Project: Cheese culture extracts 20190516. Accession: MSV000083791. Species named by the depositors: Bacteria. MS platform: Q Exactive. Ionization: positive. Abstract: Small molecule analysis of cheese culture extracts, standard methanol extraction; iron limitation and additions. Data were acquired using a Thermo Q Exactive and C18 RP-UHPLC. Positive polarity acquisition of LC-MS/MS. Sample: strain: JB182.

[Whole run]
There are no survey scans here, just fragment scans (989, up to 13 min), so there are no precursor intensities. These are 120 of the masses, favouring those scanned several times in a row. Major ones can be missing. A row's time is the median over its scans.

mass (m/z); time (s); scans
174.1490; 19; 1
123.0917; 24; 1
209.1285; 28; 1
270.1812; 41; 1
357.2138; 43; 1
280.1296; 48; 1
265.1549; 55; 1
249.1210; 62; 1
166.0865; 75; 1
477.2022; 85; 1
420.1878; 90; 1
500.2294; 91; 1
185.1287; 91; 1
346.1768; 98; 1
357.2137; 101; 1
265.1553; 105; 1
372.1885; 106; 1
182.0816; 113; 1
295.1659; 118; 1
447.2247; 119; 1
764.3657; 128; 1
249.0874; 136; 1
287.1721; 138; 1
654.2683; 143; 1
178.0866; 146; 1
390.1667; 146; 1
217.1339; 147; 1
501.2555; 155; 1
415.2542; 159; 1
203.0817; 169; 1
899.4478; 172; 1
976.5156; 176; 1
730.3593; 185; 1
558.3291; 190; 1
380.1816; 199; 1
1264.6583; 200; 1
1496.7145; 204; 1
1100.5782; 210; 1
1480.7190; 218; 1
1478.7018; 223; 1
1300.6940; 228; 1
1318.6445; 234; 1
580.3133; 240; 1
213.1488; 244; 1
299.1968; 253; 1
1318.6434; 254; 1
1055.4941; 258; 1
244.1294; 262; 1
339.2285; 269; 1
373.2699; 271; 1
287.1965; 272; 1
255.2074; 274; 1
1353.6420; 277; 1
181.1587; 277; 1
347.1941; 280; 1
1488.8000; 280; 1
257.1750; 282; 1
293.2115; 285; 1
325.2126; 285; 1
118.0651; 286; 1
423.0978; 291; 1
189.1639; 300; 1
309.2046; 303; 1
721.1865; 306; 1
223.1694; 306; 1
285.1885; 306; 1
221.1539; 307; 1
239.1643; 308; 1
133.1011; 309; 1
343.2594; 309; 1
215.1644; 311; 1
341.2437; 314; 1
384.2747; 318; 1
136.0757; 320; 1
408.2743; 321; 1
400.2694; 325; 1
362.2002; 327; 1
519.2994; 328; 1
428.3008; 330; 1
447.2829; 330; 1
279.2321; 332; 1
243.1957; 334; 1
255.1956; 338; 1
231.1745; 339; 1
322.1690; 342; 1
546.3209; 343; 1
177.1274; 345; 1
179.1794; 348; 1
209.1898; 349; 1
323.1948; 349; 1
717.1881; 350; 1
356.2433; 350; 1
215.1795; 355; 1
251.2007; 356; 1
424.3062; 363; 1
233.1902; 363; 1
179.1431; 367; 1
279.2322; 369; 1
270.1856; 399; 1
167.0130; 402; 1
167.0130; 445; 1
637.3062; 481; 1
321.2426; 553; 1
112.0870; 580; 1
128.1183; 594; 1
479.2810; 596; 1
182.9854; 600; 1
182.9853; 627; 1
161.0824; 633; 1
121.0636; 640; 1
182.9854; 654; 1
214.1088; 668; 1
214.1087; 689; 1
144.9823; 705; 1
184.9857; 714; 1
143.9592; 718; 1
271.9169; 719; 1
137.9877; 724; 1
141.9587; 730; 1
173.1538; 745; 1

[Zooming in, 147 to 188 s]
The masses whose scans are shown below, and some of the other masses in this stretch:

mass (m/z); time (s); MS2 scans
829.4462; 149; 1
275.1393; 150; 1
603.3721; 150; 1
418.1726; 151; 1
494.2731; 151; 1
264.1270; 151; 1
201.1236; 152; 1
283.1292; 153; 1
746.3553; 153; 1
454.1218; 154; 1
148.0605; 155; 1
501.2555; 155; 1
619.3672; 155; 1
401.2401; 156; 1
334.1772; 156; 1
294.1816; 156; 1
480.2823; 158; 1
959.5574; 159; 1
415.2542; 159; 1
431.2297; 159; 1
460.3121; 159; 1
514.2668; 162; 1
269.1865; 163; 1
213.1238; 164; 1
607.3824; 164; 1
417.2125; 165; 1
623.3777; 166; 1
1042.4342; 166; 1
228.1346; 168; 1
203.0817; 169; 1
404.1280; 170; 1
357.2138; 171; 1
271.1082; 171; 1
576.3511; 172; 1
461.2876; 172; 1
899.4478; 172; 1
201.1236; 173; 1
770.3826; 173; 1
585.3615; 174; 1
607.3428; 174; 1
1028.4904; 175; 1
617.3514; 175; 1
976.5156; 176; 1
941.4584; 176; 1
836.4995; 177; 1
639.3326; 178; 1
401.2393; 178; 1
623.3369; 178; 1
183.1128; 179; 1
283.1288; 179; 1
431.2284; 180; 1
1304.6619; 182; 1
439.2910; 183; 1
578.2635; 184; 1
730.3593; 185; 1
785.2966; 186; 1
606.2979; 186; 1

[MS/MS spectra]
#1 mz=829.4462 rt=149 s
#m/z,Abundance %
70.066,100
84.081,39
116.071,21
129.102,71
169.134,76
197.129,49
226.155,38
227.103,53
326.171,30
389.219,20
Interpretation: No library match. No confident formula. By mass alone: 169.134 C9H17N2O+, 129.102 C6H13N2O+, 116.071 C5H10NO2+, 84.081 C5H10N+, 70.066 C4H8N+.

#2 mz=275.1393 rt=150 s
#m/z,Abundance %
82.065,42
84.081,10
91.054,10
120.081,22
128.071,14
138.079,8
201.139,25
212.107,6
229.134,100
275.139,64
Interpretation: Ion C15H19N2O3+, likely [M+H]+ of C15H18N2O3; structure open. Class: Carboxylic acids and derivatives.
Ranked candidates for C15H18N2O3 [M+H]+:
  O=C(NC(Cc1ccccc1)C(=O)O)C1=NCCCC1 (in silico), p=0.15
  something else, p=0.85
Annotated peaks:
  82.065 C5H8N+
  84.081 C5H10N+
  91.054 C7H7+
  120.081 C8H10N+
  128.071 C6H10NO2+
  201.139 C13H17N2+ (loss of C2H2O3)
  212.107 C14H14NO+ (loss of CH5NO2)
  229.134 C14H17N2O+ (loss of CH2O2)
  275.139 C15H19N2O3+ precursor

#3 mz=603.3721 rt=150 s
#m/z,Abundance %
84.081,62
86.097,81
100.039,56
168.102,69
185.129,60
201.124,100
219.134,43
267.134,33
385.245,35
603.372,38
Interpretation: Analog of dehydroxynocardamine (O=C1CCC(=O)NCCCCCN(O)C(=O)CCC(=O)NCCCCCN(O)C(=O)CCC(=O)NCCCCCN1); mass difference +18.0106, +H2O. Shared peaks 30, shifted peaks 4. That gives C27H51N6O9+. Suggests water added: a hydrated form, or a less dehydrated ion of the same compound. The link is tentative.
Annotated peaks:
  84.081 C5H10N+
  86.097 C5H12N+
  100.039 C4H6NO2+
  168.102 C9H14NO2+
  185.129 C9H17N2O2+
  201.124 C9H17N2O3+
  219.134 C9H19N2O4+
  267.134 C13H19N2O4+
  385.245 C18H33N4O5+
  603.372 C27H51N6O9+ precursor

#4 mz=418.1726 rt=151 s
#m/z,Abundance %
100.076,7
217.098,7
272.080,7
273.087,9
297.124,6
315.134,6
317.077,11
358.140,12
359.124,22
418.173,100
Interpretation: Ion C19H24N5O6+, likely [M+H]+ of C19H23N5O6; structure open.
Annotated peaks:
  100.076 C5H10NO+
  217.098 C12H13N2O2+
  272.080 C14H12N2O4+•
  273.087 C14H13N2O4+
  297.124 C17H17N2O3+
  315.134 C17H19N2O4+
  317.077 C15H13N2O6+
  358.140 C18H20N3O5+ (loss of CH4N2O)
  359.124 C18H19N2O6+ (loss of CH5N3)
  418.173 C19H24N5O6+ precursor

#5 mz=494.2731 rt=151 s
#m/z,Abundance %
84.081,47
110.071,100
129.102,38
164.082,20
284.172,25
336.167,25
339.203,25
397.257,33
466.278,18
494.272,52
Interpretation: Ion C22H36N7O6+, likely [M+H]+ of C22H35N7O6; structure open.
Annotated peaks:
  84.081 C5H10N+
  110.071 C5H8N3+
  129.102 C6H13N2O+
  164.082 C8H10N3O+
  284.172 C12H22N5O3+
  336.167 C15H22N5O4+
  339.203 C16H27N4O4+
  397.257 C18H33N6O4+ (loss of C4H3NO2)
  466.278 C21H36N7O5+ (loss of CO)
  494.272 C22H36N7O6+ precursor

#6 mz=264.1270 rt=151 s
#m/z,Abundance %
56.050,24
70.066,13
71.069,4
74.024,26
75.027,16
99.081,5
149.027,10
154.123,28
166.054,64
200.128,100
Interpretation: Ion C11H22NO4S+, likely [M+H]+ of C11H21NO4S; structure open. Class: Carboxylic acids and derivatives.
Annotated peaks:
  56.050 C3H6N+
  70.066 C4H8N+
  74.024 C2H4NO2+
  75.027 C3H7S+
  99.081 C6H11O+
  149.027 C5H9O3S+
  154.123 C9H16NO+
  166.054 C5H12NO3S+ (loss of C6H10O)
  200.128 C10H18NO3+ (loss of CH4OS)

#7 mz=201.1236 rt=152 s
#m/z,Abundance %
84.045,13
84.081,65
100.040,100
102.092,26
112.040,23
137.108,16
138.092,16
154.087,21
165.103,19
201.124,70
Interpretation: The ion is C9H17N2O3+.
Annotated peaks:
  84.045 C4H6NO+
  84.081 C5H10N+
  100.040 C4H6NO2+
  102.092 C5H12NO+ (loss of C4H5NO2)
  112.040 C5H6NO2+ (loss of C4H11NO)
  137.108 C8H13N2+ (loss of CH2O2 + H2O)
  138.092 C8H12NO+ (loss of CH5NO2)
  154.087 C8H12NO2+ (loss of CH5NO)
  165.103 C9H13N2O+ (loss of 2 H2O)
  201.124 C9H17N2O3+ precursor

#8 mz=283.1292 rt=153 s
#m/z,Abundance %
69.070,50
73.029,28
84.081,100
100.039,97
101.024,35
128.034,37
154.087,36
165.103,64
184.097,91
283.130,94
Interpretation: The ion is C13H19N2O5+.
Annotated peaks:
  69.070 C5H9+
  73.029 C3H5O2+
  84.081 C5H10N+
  100.039 C4H6NO2+
  101.024 C4H5O3+
  128.034 C5H6NO3+
  154.087 C8H12NO2+
  165.103 C9H13N2O+
  184.097 C9H14NO3+ (loss of C4H5NO2)
  283.130 C13H19N2O5+ precursor

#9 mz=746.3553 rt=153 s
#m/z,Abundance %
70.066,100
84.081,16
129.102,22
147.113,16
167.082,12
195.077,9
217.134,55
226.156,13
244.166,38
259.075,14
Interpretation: The ion is C35H52N7O9S+. Class: Polypeptides.
Annotated peaks:
  70.066 C4H8N+
  84.081 C5H10N+
  129.102 C6H13N2O+
  147.113 C6H15N2O2+
  167.082 C8H11N2O2+
  195.077 C9H11N2O3+
  217.134 C13H17N2O+
  226.156 C11H20N3O2+
  244.166 C11H22N3O3+

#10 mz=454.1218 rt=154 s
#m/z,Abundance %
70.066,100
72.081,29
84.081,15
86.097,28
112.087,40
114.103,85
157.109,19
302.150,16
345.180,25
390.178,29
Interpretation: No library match. Formula candidates: C18H24N5O5S2+, score 0.37. By mass alone: 157.109 C6H13N4O+, 114.103 C5H12N3+, 112.087 C5H10N3+, 86.097 C5H12N+, 84.081 C5H10N+, 72.081 C4H10N+, 70.066 C4H8N+.

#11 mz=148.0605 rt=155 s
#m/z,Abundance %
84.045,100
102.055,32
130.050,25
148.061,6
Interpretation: Putatively glutamic acid (C5H9NO4, [M+H]+): NC(CCC(=O)O)C(=O)O.
Annotated peaks:
  84.045 C4H6NO+ (loss of CH2O2 + H2O)
  102.055 C4H8NO2+ (loss of CH2O2)
  130.050 C5H8NO3+ (loss of H2O)
  148.061 C5H10NO4+ precursor

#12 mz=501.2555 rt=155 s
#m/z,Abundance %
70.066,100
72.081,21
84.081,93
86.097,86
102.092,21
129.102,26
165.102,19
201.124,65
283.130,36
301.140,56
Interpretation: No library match. Formula candidates: C22H37N4O9+, score 0.29. By mass alone: 165.102 C9H13N2O+, 129.102 C6H13N2O+, 102.092 C5H12NO+, 86.097 C5H12N+, 84.081 C5H10N+, 72.081 C4H10N+, 70.066 C4H8N+.

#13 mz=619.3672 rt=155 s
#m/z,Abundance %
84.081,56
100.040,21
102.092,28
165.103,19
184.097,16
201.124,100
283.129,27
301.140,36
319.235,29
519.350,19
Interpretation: [M+H]+ of C27H50N6O10; best candidate, uncertain: Desferrioxamine G1, NCCCCCN(O)C(=O)CCC(O)=NCCCCCN(O)C(=O)CCC(O)=NCCCCCN(O)C(=O)CCC(=O)O. Class: Fatty Acyls.
Ranked candidates for C27H50N6O10 [M+H]+:
  Desferrioxamine G1, NCCCCCN(O)C(=O)CCC(O)=NCCCCCN(O)C(=O)CCC(O)=NCCCCCN(O)C(=O)CCC(=O)O, p=0.60
  something else, p=0.40
Annotated peaks:
  84.081 C5H10N+
  100.040 C4H6NO2+
  102.092 C5H12NO+
  165.103 C9H13N2O+
  184.097 C9H14NO3+
  201.124 C9H17N2O3+
  283.129 C13H19N2O5+
  301.140 C13H21N2O6+
  319.235 C14H31N4O4+
  519.350 C23H47N6O7+

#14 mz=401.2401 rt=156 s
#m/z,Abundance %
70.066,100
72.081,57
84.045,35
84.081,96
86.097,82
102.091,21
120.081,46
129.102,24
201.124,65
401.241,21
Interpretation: Ion formula probably C18H33N4O6+. This spectrum alone may not be enough to confirm it.
Annotated peaks:
  70.066 C4H8N+
  72.081 C4H10N+
  84.045 C4H6NO+
  84.081 C5H10N+
  86.097 C5H12N+
  102.091 C5H12NO+
  120.081 C8H10N+
  129.102 C6H13N2O+
  201.124 C9H17N2O3+
  401.241 C18H33N4O6+ precursor

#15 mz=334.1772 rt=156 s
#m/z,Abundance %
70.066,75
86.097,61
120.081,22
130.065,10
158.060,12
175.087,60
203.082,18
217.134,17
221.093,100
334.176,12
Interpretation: Ion C17H24N3O4+, likely [M+H]+ of C17H23N3O4; structure open.
Ranked candidates for C17H23N3O4 [M+H]+:
  CC(C)CC(N)C(=O)NC(CC1C(=O)Nc2ccccc21)C(=O)O (in silico), p=0.11
  something else, p=0.89
Annotated peaks:
  70.066 C4H8N+
  86.097 C5H12N+
  120.081 C8H10N+
  130.065 C9H8N+
  158.060 C10H8NO+
  175.087 C10H11N2O+
  203.082 C11H11N2O2+
  217.134 C13H17N2O+
  221.093 C11H13N2O3+
  334.176 C17H24N3O4+ precursor

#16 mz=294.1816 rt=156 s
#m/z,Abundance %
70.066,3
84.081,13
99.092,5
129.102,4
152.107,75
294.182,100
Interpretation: The ion is C15H24N3O3+.
Annotated peaks:
  70.066 C4H8N+
  84.081 C5H10N+
  99.092 C5H11N2+
  129.102 C6H13N2O+
  152.107 C9H14NO+
  294.182 C15H24N3O3+ precursor

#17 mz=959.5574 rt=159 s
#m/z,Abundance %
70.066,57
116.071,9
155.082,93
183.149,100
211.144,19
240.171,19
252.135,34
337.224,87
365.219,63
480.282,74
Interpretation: Ion C46H75N10O12+, likely [2M+H]+ of C23H37N5O6; structure open. This ion alone may not settle the call.
Annotated peaks:
  70.066 C4H8N+
  116.071 C5H10NO2+
  155.082 C7H11N2O2+
  183.149 C10H19N2O+
  211.144 C11H19N2O2+
  240.171 C12H22N3O2+
  252.135 C12H18N3O3+
  337.224 C17H29N4O3+
  365.219 C18H29N4O4+

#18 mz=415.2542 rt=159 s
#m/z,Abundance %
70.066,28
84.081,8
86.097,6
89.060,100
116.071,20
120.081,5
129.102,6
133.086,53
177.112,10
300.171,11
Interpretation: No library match. No confident formula. By mass alone: 133.086 C6H13O3+, 129.102 C6H13N2O+, 120.081 C8H10N+, 116.071 C5H10NO2+, 89.060 C4H9O2+, 86.097 C5H12N+, 84.081 C5H10N+, 70.066 C4H8N+.

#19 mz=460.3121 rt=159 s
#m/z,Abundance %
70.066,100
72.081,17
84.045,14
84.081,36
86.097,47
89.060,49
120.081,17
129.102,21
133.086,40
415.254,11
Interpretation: Ion formula probably C20H46NO10+. Class: Organooxygen compounds. This scan alone may not settle the call.
Annotated peaks:
  89.060 C4H9O2+
  133.086 C6H13O3+
  415.254 C18H39O10+ (loss of C2H7N)

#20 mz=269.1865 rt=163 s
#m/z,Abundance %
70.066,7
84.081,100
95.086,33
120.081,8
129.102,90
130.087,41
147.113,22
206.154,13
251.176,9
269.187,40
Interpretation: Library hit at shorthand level: FA 8:2 amide of lysine | C14H24N2O3 | [M+H]+. Double-bond position and branching are not determined.
Annotated peaks:
  70.066 C4H8N+
  84.081 C5H10N+
  95.086 C7H11+
  120.081 C8H10N+
  129.102 C6H13N2O+
  130.087 C6H12NO2+
  147.113 C6H15N2O2+
  206.154 C13H20NO+ (loss of CH5NO2)
  251.176 C14H23N2O2+ (loss of H2O)
  269.187 C14H25N2O3+ precursor

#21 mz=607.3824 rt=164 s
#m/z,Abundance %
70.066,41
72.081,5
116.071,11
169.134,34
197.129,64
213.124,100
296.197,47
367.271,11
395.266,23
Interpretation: [M+H]+ of C30H50N6O7; a weak lead is CC(C)C(NC(=O)C1CCCN1)C(=O)NC(C(=O)NC(C(=O)N1CCCC1C(=O)N1CCCC1C(=O)O)C(C)C)C(C)C or something close to it. Class: Polypeptides.
Annotated peaks:
  70.066 C4H8N+
  72.081 C4H10N+
  116.071 C5H10NO2+
  169.134 C9H17N2O+
  197.129 C10H17N2O2+
  213.124 C10H17N2O3+
  296.197 C15H26N3O3+
  367.271 C19H35N4O3+
  395.266 C20H35N4O4+

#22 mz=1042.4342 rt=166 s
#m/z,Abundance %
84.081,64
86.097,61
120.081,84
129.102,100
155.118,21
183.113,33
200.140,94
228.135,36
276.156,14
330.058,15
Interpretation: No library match. No confident formula. By mass alone: 155.118 C8H15N2O+, 129.102 C6H13N2O+, 120.081 C8H10N+, 86.097 C5H12N+, 84.081 C5H10N+.

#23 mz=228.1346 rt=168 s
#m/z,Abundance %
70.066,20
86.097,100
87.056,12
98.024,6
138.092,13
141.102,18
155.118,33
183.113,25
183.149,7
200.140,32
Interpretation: Ion formula probably C10H18N3O3+. This spectrum alone may not be enough to confirm it.
Annotated peaks:
  70.066 C4H8N+
  86.097 C5H12N+
  87.056 C3H7N2O+
  98.024 C4H4NO2+
  138.092 C8H12NO+ (loss of C2H6N2O2)
  141.102 C7H13N2O+ (loss of C3H5NO2)
  155.118 C8H15N2O+ (loss of C2H3NO2)
  183.113 C9H15N2O2+ (loss of CH3NO)
  200.140 C9H18N3O2+ (loss of CO)

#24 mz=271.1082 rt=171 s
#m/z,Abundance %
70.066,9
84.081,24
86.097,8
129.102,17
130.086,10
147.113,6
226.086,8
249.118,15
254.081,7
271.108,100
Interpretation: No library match. No confident formula. Neutral losses: NH3 to 254.081, CH3NO to 226.086. By mass alone: 147.113 C6H15N2O2+, 130.086 C6H12NO2+, 129.102 C6H13N2O+, 86.097 C5H12N+, 84.081 C5H10N+, 70.066 C4H8N+.

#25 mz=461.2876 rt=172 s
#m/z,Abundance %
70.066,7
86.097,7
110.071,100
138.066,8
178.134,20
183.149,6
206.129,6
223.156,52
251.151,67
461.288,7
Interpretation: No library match. Formula candidates: C23H37N6O4+, score 0.36. By mass alone: 138.066 C6H8N3O+, 110.071 C5H8N3+, 86.097 C5H12N+, 70.066 C4H8N+.

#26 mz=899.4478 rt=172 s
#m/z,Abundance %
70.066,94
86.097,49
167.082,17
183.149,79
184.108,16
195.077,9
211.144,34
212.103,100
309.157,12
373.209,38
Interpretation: Ion formula probably C38H63N10O15+.
Annotated peaks:
  70.066 C4H8N+
  86.097 C5H12N+
  167.082 C8H11N2O2+
  183.149 C10H19N2O+
  184.108 C8H14N3O2+
  195.077 C9H11N2O3+
  211.144 C11H19N2O2+
  212.103 C9H14N3O3+

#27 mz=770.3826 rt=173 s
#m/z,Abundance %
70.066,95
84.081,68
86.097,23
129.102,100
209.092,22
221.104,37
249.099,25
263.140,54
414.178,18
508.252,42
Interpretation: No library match. No confident formula. By mass alone: 129.102 C6H13N2O+, 86.097 C5H12N+, 84.081 C5H10N+, 70.066 C4H8N+.

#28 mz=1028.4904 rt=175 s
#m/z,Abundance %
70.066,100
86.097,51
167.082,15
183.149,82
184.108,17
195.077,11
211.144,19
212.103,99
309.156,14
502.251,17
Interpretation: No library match. No confident formula. By mass alone: 167.082 C8H11N2O2+, 86.097 C5H12N+, 70.066 C4H8N+.

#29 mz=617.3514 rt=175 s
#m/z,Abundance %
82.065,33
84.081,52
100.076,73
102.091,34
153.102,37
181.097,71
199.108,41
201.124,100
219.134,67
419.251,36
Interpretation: [M+H]+ of C27H48N6O10; a weak lead is O=C1CCC(=O)N(O)CCCCCNC(=O)CCC(=O)N(O)CCCCCN(O)C(=O)CCC(=O)N(O)CCCCCN1 or something close to it.
Annotated peaks:
  82.065 C5H8N+
  84.081 C5H10N+
  100.076 C5H10NO+
  102.091 C5H12NO+
  153.102 C8H13N2O+
  181.097 C9H13N2O2+
  199.108 C9H15N2O3+
  201.124 C9H17N2O3+
  219.134 C9H19N2O4+
  419.251 C18H35N4O7+

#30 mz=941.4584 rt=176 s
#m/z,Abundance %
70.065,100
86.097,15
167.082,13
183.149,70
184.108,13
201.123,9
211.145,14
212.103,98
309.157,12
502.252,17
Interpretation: Ion C40H65N10O16+, likely [M+H]+ of C40H64N10O16; structure open.
Annotated peaks:
  70.065 C4H8N+
  86.097 C5H12N+
  167.082 C8H11N2O2+
  183.149 C10H19N2O+
  184.108 C8H14N3O2+
  201.123 C9H17N2O3+
  211.145 C11H19N2O2+
  212.103 C9H14N3O3+

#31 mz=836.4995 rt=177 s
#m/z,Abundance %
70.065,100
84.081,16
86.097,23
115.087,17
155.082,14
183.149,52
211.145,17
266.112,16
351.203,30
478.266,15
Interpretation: Ion formula probably C38H66N11O10+.
Ranked candidates for C38H65N11O10 [M+H]+:
  CC(C)CC1NC(=O)C(C)NC(=O)C(C(C)C)N(C)C(=O)C2CCCN2C(=O)C(CC(C)C)NC(=O)C(CC(=O)O)NC(=O)CNC(=O)C(CCCN=C(N)N)NC1=O, p=0.15
  something else, p=0.85
Annotated peaks:
  70.065 C4H8N+
  84.081 C5H10N+
  86.097 C5H12N+
  115.087 C5H11N2O+
  155.082 C7H11N2O2+
  183.149 C10H19N2O+
  211.145 C11H19N2O2+

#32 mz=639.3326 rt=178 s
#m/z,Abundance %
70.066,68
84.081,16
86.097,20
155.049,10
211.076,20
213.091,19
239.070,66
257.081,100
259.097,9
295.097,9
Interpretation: Elutes with scan 29, and together they fit one molecule, C27H48N6O10, as [M+H]+ there and [M+Na]+ here. That would make the ion C27H48N6NaO10+.
Ranked candidates for C27H48N6O10 [M+Na]+:
  O=C1CCC(=O)N(O)CCCCCNC(=O)CCC(=O)N(O)CCCOCCNC(=O)CCC(=O)N(O)CCCCCN1 (in silico), p=0.07
  O=C1CCC(=O)N(O)CCCCCN(O)C(=O)CCC(=O)NCCCCCN(O)C(=O)CCC(=O)N(O)CCCCCN1, p=0.06
  something else, p=0.87
Annotated peaks:
  70.066 C4H8N+
  84.081 C5H10N+
  86.097 C5H12N+
  155.049 C11H7O+
  211.076 C14H11O2+
  213.091 C14H13O2+
  257.081 C15H13O4+
  259.097 C15H15O4+

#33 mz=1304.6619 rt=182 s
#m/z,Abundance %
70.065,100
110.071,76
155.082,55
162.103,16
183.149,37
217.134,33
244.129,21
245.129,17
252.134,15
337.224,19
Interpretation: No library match. No confident formula. By mass alone: 162.103 C9H12N3+, 155.082 C7H11N2O2+, 110.071 C5H8N3+, 70.065 C4H8N+.

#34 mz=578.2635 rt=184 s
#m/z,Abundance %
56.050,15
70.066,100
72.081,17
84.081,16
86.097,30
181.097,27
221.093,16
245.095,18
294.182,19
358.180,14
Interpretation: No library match. No confident formula. By mass alone: 86.097 C5H12N+, 84.081 C5H10N+, 72.081 C4H10N+, 70.066 C4H8N+, 56.050 C3H6N+.

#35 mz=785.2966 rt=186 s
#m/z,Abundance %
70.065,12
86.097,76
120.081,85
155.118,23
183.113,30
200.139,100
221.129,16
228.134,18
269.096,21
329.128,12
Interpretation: Ion C32H49N8O11S2+, likely [M+H]+ of C32H48N8O11S2; structure open.
Annotated peaks:
  70.065 C4H8N+
  86.097 C5H12N+
  120.081 C8H10N+
  155.118 C8H15N2O+
  200.139 C9H18N3O2+
  228.134 C10H18N3O3+

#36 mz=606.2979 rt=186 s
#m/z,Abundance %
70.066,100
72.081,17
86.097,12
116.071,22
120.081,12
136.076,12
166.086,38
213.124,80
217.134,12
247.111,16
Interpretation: Ion C29H44N5O7S+, likely [M+H]+ of C29H43N5O7S; structure open.
Annotated peaks:
  70.066 C4H8N+
  72.081 C4H10N+
  86.097 C5H12N+
  116.071 C5H10NO2+
  120.081 C8H10N+
  136.076 C8H10NO+
  166.086 C9H12NO2+
  213.124 C10H17N2O3+
  217.134 C13H17N2O+

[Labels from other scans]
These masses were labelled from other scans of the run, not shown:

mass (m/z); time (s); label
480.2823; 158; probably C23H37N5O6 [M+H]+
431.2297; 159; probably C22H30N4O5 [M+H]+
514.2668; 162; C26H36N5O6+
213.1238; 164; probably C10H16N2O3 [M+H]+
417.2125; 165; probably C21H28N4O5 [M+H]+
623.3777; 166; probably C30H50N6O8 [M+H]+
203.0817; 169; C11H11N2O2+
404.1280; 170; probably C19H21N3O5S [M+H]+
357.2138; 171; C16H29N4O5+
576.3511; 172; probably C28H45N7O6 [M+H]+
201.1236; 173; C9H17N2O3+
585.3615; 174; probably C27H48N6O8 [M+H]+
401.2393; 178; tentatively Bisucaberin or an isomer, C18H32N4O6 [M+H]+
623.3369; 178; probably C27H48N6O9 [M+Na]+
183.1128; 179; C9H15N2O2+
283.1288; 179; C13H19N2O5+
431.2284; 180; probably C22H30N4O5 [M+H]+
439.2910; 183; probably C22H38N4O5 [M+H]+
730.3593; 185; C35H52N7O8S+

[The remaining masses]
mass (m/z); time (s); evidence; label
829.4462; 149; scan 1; unassigned
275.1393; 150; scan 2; probably C15H18N2O3 [M+H]+
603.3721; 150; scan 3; C27H51N6O9+
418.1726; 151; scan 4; probably C19H23N5O6 [M+H]+
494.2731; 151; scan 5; probably C22H35N7O6 [M+H]+
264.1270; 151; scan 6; probably C11H21NO4S [M+H]+
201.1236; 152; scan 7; C9H17N2O3+
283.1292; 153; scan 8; C13H19N2O5+
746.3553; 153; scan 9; C35H52N7O9S+
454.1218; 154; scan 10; unassigned
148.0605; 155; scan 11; putatively glutamic acid, C5H9NO4 [M+H]+
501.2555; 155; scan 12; unassigned
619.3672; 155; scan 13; tentatively Desferrioxamine G1, C27H50N6O10 [M+H]+
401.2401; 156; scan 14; tentatively C18H33N4O6+
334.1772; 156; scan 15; probably C17H23N3O4 [M+H]+
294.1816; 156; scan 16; C15H24N3O3+
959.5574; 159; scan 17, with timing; probably [2M+H]+ of the molecule that gives 480.2823 (C23H37N5O6)
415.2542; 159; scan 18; unassigned
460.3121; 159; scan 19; tentatively C20H46NO10+
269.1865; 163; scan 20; putatively FA 8:2 amide of lysine, C14H24N2O3 [M+H]+
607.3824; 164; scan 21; tentatively CC(C)C(NC(=O)C1CCCN1)C(=O)NC(C(=O)NC(C(=O)N1CCCC1C(=O)N1CCCC1C(=O)O)C(C)C)C(C)C or an isomer, C30H50N6O7 [M+H]+
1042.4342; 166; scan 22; unassigned
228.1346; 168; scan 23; tentatively C10H18N3O3+
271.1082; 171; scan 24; unassigned
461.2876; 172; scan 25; unassigned
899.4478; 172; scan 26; tentatively C38H63N10O15+
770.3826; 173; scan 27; unassigned
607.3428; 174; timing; probably [M+Na]+ of the molecule that gives 585.3615 (C27H48N6O8)
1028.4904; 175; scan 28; unassigned
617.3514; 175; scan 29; tentatively O=C1CCC(=O)N(O)CCCCCNC(=O)CCC(=O)N(O)CCCCCN(O)C(=O)CCC(=O)N(O)CCCCCN1 or an isomer, C27H48N6O10 [M+H]+
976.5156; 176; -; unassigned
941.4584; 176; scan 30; probably C40H64N10O16 [M+H]+
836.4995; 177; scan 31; tentatively C38H66N11O10+
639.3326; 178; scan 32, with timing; probably [M+Na]+ of the molecule that gives 617.3514 (C27H48N6O10)
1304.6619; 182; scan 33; unassigned
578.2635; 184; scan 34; unassigned
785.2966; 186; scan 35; probably C32H48N8O11S2 [M+H]+
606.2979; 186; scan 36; probably C29H43N5O7S [M+H]+

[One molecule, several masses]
- At 158 s, 2 masses probably come from one molecule, C23H37N5O6: 480.2823 [M+H]+ and 959.5574 [2M+H]+.
- At 174 s, 2 masses probably come from one molecule, C27H48N6O8: 585.3615 [M+H]+ and 607.3428 [M+Na]+.
- At 175 s, 2 masses probably come from one molecule, tentatively O=C1CCC(=O)N(O)CCCCCNC(=O)CCC(=O)N(O)CCCCCN(O)C(=O)CCC(=O)N(O)CCCCCN1 or an isomer (C27H48N6O10): 617.3514 [M+H]+ and 639.3326 [M+Na]+.